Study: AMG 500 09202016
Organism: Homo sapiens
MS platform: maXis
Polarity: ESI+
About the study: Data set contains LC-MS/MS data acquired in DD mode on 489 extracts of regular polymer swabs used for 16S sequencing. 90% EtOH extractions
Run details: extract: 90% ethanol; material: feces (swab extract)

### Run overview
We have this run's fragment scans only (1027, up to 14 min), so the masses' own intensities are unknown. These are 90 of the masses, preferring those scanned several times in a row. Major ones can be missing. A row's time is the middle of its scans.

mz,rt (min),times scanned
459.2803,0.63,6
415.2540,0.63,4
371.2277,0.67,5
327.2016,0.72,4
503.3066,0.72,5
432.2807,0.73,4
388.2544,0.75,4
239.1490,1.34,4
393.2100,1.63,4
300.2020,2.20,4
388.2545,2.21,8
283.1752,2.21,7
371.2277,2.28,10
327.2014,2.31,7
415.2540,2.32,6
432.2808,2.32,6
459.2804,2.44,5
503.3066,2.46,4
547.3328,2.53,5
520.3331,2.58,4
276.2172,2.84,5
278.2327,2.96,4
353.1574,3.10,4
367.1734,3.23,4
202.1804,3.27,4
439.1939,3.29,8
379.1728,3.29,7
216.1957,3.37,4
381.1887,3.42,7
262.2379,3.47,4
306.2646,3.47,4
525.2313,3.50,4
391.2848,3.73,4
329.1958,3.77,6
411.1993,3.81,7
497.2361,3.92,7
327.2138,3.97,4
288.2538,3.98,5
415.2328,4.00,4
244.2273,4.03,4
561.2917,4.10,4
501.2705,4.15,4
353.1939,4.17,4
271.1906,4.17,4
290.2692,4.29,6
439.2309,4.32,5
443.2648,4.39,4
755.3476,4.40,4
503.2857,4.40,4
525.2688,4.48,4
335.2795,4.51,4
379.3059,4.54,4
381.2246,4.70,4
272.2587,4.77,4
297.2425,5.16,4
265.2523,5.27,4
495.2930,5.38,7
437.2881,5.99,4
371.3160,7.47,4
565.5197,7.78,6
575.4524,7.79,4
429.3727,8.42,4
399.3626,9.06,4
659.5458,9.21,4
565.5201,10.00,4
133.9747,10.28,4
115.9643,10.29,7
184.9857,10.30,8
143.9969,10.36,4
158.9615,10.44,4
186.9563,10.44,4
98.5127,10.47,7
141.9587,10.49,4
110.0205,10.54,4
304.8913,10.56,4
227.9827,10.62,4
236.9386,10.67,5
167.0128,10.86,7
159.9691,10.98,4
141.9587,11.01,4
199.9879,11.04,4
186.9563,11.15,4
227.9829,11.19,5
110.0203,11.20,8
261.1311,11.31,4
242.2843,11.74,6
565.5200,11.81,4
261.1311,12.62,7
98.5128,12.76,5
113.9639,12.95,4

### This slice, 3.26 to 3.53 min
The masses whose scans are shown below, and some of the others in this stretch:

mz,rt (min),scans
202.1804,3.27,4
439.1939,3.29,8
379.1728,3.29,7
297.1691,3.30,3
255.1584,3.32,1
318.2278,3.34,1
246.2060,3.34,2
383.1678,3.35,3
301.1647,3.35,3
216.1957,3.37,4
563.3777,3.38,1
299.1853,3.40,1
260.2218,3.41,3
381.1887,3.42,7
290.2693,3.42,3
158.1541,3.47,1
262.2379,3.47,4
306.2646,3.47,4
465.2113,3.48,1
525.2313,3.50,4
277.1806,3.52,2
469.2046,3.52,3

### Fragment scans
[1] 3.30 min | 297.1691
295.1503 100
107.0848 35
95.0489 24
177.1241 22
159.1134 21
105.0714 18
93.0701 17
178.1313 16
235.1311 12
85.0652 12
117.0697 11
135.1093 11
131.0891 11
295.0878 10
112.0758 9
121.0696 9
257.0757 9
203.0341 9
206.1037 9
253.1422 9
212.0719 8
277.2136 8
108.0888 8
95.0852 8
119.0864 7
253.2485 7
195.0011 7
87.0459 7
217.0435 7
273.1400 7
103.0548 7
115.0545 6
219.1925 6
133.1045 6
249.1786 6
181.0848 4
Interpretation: Likely formula C16H24O5 ([M+H]+, ion C16H25O5+). Some main peaks are unassigned, so the spectrum may be mixed.

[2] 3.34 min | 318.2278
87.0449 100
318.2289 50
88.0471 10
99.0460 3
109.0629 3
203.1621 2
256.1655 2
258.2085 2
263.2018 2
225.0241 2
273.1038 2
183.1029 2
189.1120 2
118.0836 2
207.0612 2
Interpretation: Low-mass fragments fit 87.0449 C4H7O2+. Tentative formulas, best first: C16H32NO5+ 0.25.

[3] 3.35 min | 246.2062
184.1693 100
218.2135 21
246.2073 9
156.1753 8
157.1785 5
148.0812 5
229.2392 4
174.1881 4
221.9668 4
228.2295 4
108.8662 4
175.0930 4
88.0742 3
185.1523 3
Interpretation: Likely formula C13H27NO3 ([M+H]+, ion C13H28NO3+). A better scan would help confirm this. Confidence 0.91.
Chance of each structure for C13H27NO3 [M+H]+:
  CCCCCCCCN(C=O)CCOCCO (in silico) 0.14
  none of these 0.86

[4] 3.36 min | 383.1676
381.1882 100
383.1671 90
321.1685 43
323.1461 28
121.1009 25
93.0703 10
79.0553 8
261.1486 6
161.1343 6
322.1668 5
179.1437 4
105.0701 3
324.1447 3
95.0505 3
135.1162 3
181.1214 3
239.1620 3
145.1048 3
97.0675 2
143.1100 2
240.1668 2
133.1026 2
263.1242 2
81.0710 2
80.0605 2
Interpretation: Precursor loses C2H4O2 to 323.1461. Peaks explained: 323.1461 C15H24NaO6+, 321.1685 C16H26NaO5+, 121.1009 C9H13+, 93.0703 C7H9+. Likely formula C17H28O8 ([M+Na]+, ion C17H28NaO8+). Confidence 0.98. Class: Carboxylic acids and derivatives.
Chance of each structure for C17H28O8 [M+Na]+:
  4,6,8-triacetyloxynonan-2-yl acetate, CC(=O)OC(C)CC(CC(CC(C)OC(C)=O)OC(C)=O)OC(C)=O 0.25
  [5-acetyloxy-3,3-bis(2-acetyloxyethyl)pentyl] acetate, CC(=O)OCCC(CCOC(C)=O)(CCOC(C)=O)CCOC(C)=O 0.23
  [(2R,3R,4R,5S)-3,4,5-triacetyloxynonan-2-yl] acetate, CCCCC(OC(C)=O)C(OC(C)=O)C(OC(C)=O)C(C)OC(C)=O 0.08
  none of these 0.44

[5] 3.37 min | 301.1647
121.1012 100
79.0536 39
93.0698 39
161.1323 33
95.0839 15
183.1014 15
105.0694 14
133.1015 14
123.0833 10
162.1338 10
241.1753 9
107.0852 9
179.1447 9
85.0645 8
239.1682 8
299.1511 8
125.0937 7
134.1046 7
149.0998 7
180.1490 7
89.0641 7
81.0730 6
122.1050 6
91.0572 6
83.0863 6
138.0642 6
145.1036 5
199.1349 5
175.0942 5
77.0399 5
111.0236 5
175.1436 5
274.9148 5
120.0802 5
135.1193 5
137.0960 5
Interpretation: Precursor loses C6H12O6 to 121.1012. Peaks explained: 183.1014 C10H15O3+, 161.1323 C12H17+, 121.1012 C9H13+, 105.0694 C8H9+, 93.0698 C7H9+, 79.0536 C6H7+. Likely formula C15H24O6 ([M+H]+, ion C15H25O6+). Confidence 0.85.

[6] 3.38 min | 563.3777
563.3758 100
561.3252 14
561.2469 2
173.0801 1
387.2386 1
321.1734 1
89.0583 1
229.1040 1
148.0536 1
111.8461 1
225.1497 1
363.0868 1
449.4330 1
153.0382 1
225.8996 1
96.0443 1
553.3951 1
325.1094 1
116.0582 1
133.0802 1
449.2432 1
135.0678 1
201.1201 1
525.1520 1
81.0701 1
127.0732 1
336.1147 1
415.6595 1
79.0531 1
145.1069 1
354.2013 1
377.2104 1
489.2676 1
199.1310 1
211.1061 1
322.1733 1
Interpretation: Ion formula C27H56NaO10+; adduct and structure open. Another ion of the same compound would help confirm this.

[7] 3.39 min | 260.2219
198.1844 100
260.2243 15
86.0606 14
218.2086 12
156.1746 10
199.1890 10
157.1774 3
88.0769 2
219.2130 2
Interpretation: Ion formula probably C14H30NO3+. A better scan would help confirm this. Confidence 0.83.
Chance of each structure for C14H29NO3 [M+H]+:
  N-[2-(2-hydroxyethoxy)ethyl]decanamide, CCCCCCCCCC(=O)NCCOCCO 0.33
  none of these 0.67

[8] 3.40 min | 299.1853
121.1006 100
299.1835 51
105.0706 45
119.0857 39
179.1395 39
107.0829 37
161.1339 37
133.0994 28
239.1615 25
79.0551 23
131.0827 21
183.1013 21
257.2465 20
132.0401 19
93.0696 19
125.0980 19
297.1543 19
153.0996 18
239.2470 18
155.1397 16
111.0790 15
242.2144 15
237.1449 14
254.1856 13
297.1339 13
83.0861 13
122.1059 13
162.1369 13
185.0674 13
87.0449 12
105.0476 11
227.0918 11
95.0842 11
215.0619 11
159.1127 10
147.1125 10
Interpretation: Fragments: 121.1006 C9H13+, 119.0857 C9H11+, 105.0706 C8H9+, 79.0551 C6H7+. [M+H]+ of C16H26O5; best candidate, uncertain: Artemether, COC1OC2OC3(C)CCC4C(C)CCC(C1C)C24OO3.

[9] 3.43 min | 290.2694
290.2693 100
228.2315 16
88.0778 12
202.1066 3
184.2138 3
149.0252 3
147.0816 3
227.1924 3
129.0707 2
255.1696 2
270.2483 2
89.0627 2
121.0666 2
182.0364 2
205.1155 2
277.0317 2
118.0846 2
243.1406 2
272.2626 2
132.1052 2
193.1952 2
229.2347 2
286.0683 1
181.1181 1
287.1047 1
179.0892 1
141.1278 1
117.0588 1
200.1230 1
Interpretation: Ion formula C16H36NO3+; adduct and structure open. A better scan would help confirm this.

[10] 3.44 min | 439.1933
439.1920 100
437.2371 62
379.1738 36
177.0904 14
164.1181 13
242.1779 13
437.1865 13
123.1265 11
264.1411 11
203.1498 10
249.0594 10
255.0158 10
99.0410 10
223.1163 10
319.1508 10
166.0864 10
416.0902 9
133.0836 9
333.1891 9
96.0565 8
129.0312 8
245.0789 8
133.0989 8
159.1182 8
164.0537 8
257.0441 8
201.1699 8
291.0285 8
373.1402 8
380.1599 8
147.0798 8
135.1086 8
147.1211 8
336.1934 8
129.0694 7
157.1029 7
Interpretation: Precursor loses C2H4O2 to 379.1738. Ion formula probably C20H32NaO9+. A better scan would help confirm this.

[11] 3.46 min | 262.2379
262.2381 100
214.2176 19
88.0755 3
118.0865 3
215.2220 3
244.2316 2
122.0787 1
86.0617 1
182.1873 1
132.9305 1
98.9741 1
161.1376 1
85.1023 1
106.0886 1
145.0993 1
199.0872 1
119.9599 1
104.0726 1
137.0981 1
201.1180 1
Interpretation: Ion formula probably C14H32NO3+. A better scan would help confirm this. Confidence 0.84.

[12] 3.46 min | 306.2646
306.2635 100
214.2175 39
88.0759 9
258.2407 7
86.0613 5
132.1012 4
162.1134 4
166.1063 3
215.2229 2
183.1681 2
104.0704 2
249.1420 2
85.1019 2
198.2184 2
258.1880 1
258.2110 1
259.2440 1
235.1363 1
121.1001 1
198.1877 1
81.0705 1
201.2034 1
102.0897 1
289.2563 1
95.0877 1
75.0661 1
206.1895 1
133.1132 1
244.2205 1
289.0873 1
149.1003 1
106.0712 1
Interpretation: Likely formula C16H35NO4 ([M+H]+, ion C16H36NO4+). A better scan would help confirm this. Confidence 0.70.

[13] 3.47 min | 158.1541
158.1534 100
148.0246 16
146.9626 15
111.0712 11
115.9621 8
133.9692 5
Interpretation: Ion formula probably C9H20NO+.

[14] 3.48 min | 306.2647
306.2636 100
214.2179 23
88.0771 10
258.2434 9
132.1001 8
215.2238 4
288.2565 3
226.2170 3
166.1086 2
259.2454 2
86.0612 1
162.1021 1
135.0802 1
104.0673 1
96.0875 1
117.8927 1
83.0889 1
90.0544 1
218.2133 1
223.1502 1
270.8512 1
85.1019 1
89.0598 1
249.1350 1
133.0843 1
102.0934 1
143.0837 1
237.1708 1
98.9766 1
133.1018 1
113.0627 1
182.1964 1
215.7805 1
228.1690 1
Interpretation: Likely formula C16H35NO4 ([M+H]+, ion C16H36NO4+). A better scan would help confirm this. Confidence 0.70.

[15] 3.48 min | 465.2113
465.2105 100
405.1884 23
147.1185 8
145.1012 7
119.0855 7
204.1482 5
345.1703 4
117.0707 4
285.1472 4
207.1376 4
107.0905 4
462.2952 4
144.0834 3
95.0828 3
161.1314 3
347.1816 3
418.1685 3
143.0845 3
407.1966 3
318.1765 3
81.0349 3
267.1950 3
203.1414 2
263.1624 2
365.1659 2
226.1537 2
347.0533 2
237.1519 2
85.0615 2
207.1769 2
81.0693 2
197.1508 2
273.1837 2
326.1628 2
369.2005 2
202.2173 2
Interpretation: Precursor loses C6H12O6 to 285.1472. Ion formula probably C22H34NaO9+. A better scan would help confirm this. Confidence 0.80.

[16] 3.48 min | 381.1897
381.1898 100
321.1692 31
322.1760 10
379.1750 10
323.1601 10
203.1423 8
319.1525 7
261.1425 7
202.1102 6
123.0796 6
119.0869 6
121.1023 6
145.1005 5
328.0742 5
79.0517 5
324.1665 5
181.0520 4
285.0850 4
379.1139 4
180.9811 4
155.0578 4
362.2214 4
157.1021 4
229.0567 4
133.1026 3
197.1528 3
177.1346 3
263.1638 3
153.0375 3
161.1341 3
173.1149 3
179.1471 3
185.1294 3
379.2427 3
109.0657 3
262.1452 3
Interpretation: Precursor loses C2H4O2 to 321.1692. Ion formula probably C18H30NaO7+. A better scan would help confirm this. Confidence 0.79.

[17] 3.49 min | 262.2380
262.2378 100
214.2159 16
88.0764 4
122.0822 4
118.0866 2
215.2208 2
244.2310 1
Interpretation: Fragments: 214.2159 C13H28NO+, 122.0822 C4H12NO3+, 88.0764 C4H10NO+. Likely formula C14H31NO3 ([M+H]+, ion C14H32NO3+). Confidence 0.82.
Chance of each structure for C14H31NO3 [M+H]+:
  N,N-bis(2-hydroxyethyl)decan-1-amine oxide, CCCCCCCCCC[N+]([O-])(CCO)CCO 0.35
  none of these 0.65

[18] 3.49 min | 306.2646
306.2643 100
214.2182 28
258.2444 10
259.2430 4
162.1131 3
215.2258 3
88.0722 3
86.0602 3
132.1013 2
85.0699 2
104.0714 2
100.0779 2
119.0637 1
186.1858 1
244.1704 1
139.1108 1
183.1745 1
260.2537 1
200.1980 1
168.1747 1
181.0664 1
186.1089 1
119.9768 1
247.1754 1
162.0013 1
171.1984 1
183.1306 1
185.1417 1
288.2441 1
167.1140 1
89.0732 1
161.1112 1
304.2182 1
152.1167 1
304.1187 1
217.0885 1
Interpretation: Ion formula probably C16H36NO4+. A better scan would help confirm this.

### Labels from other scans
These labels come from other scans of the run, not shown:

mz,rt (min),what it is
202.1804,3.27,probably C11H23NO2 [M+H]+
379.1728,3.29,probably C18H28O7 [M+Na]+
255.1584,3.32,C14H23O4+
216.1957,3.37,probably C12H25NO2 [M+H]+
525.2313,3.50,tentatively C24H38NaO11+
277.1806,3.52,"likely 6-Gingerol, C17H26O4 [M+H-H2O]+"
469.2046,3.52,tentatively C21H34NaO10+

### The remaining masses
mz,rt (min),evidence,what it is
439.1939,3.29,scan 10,tentatively C20H32NaO9+
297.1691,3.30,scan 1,probably C16H24O5 [M+H]+ (the spectrum may be mixed)
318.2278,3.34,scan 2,unlabelled
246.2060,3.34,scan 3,probably C13H27NO3 [M+H]+
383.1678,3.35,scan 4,probably C17H28O8 [M+Na]+
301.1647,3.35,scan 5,probably C15H24O6 [M+H]+
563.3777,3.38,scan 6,probably C27H56NaO10+
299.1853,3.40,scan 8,"tentatively Artemether, C16H26O5 [M+H]+"
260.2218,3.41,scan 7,tentatively C14H30NO3+
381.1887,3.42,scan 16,tentatively C18H30NaO7+
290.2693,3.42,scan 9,probably C16H36NO3+
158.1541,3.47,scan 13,tentatively C9H20NO+
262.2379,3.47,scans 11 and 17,probably C14H31NO3 [M+H]+
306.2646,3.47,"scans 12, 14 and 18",probably C16H35NO4 [M+H]+
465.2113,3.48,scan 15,tentatively C22H34NaO9+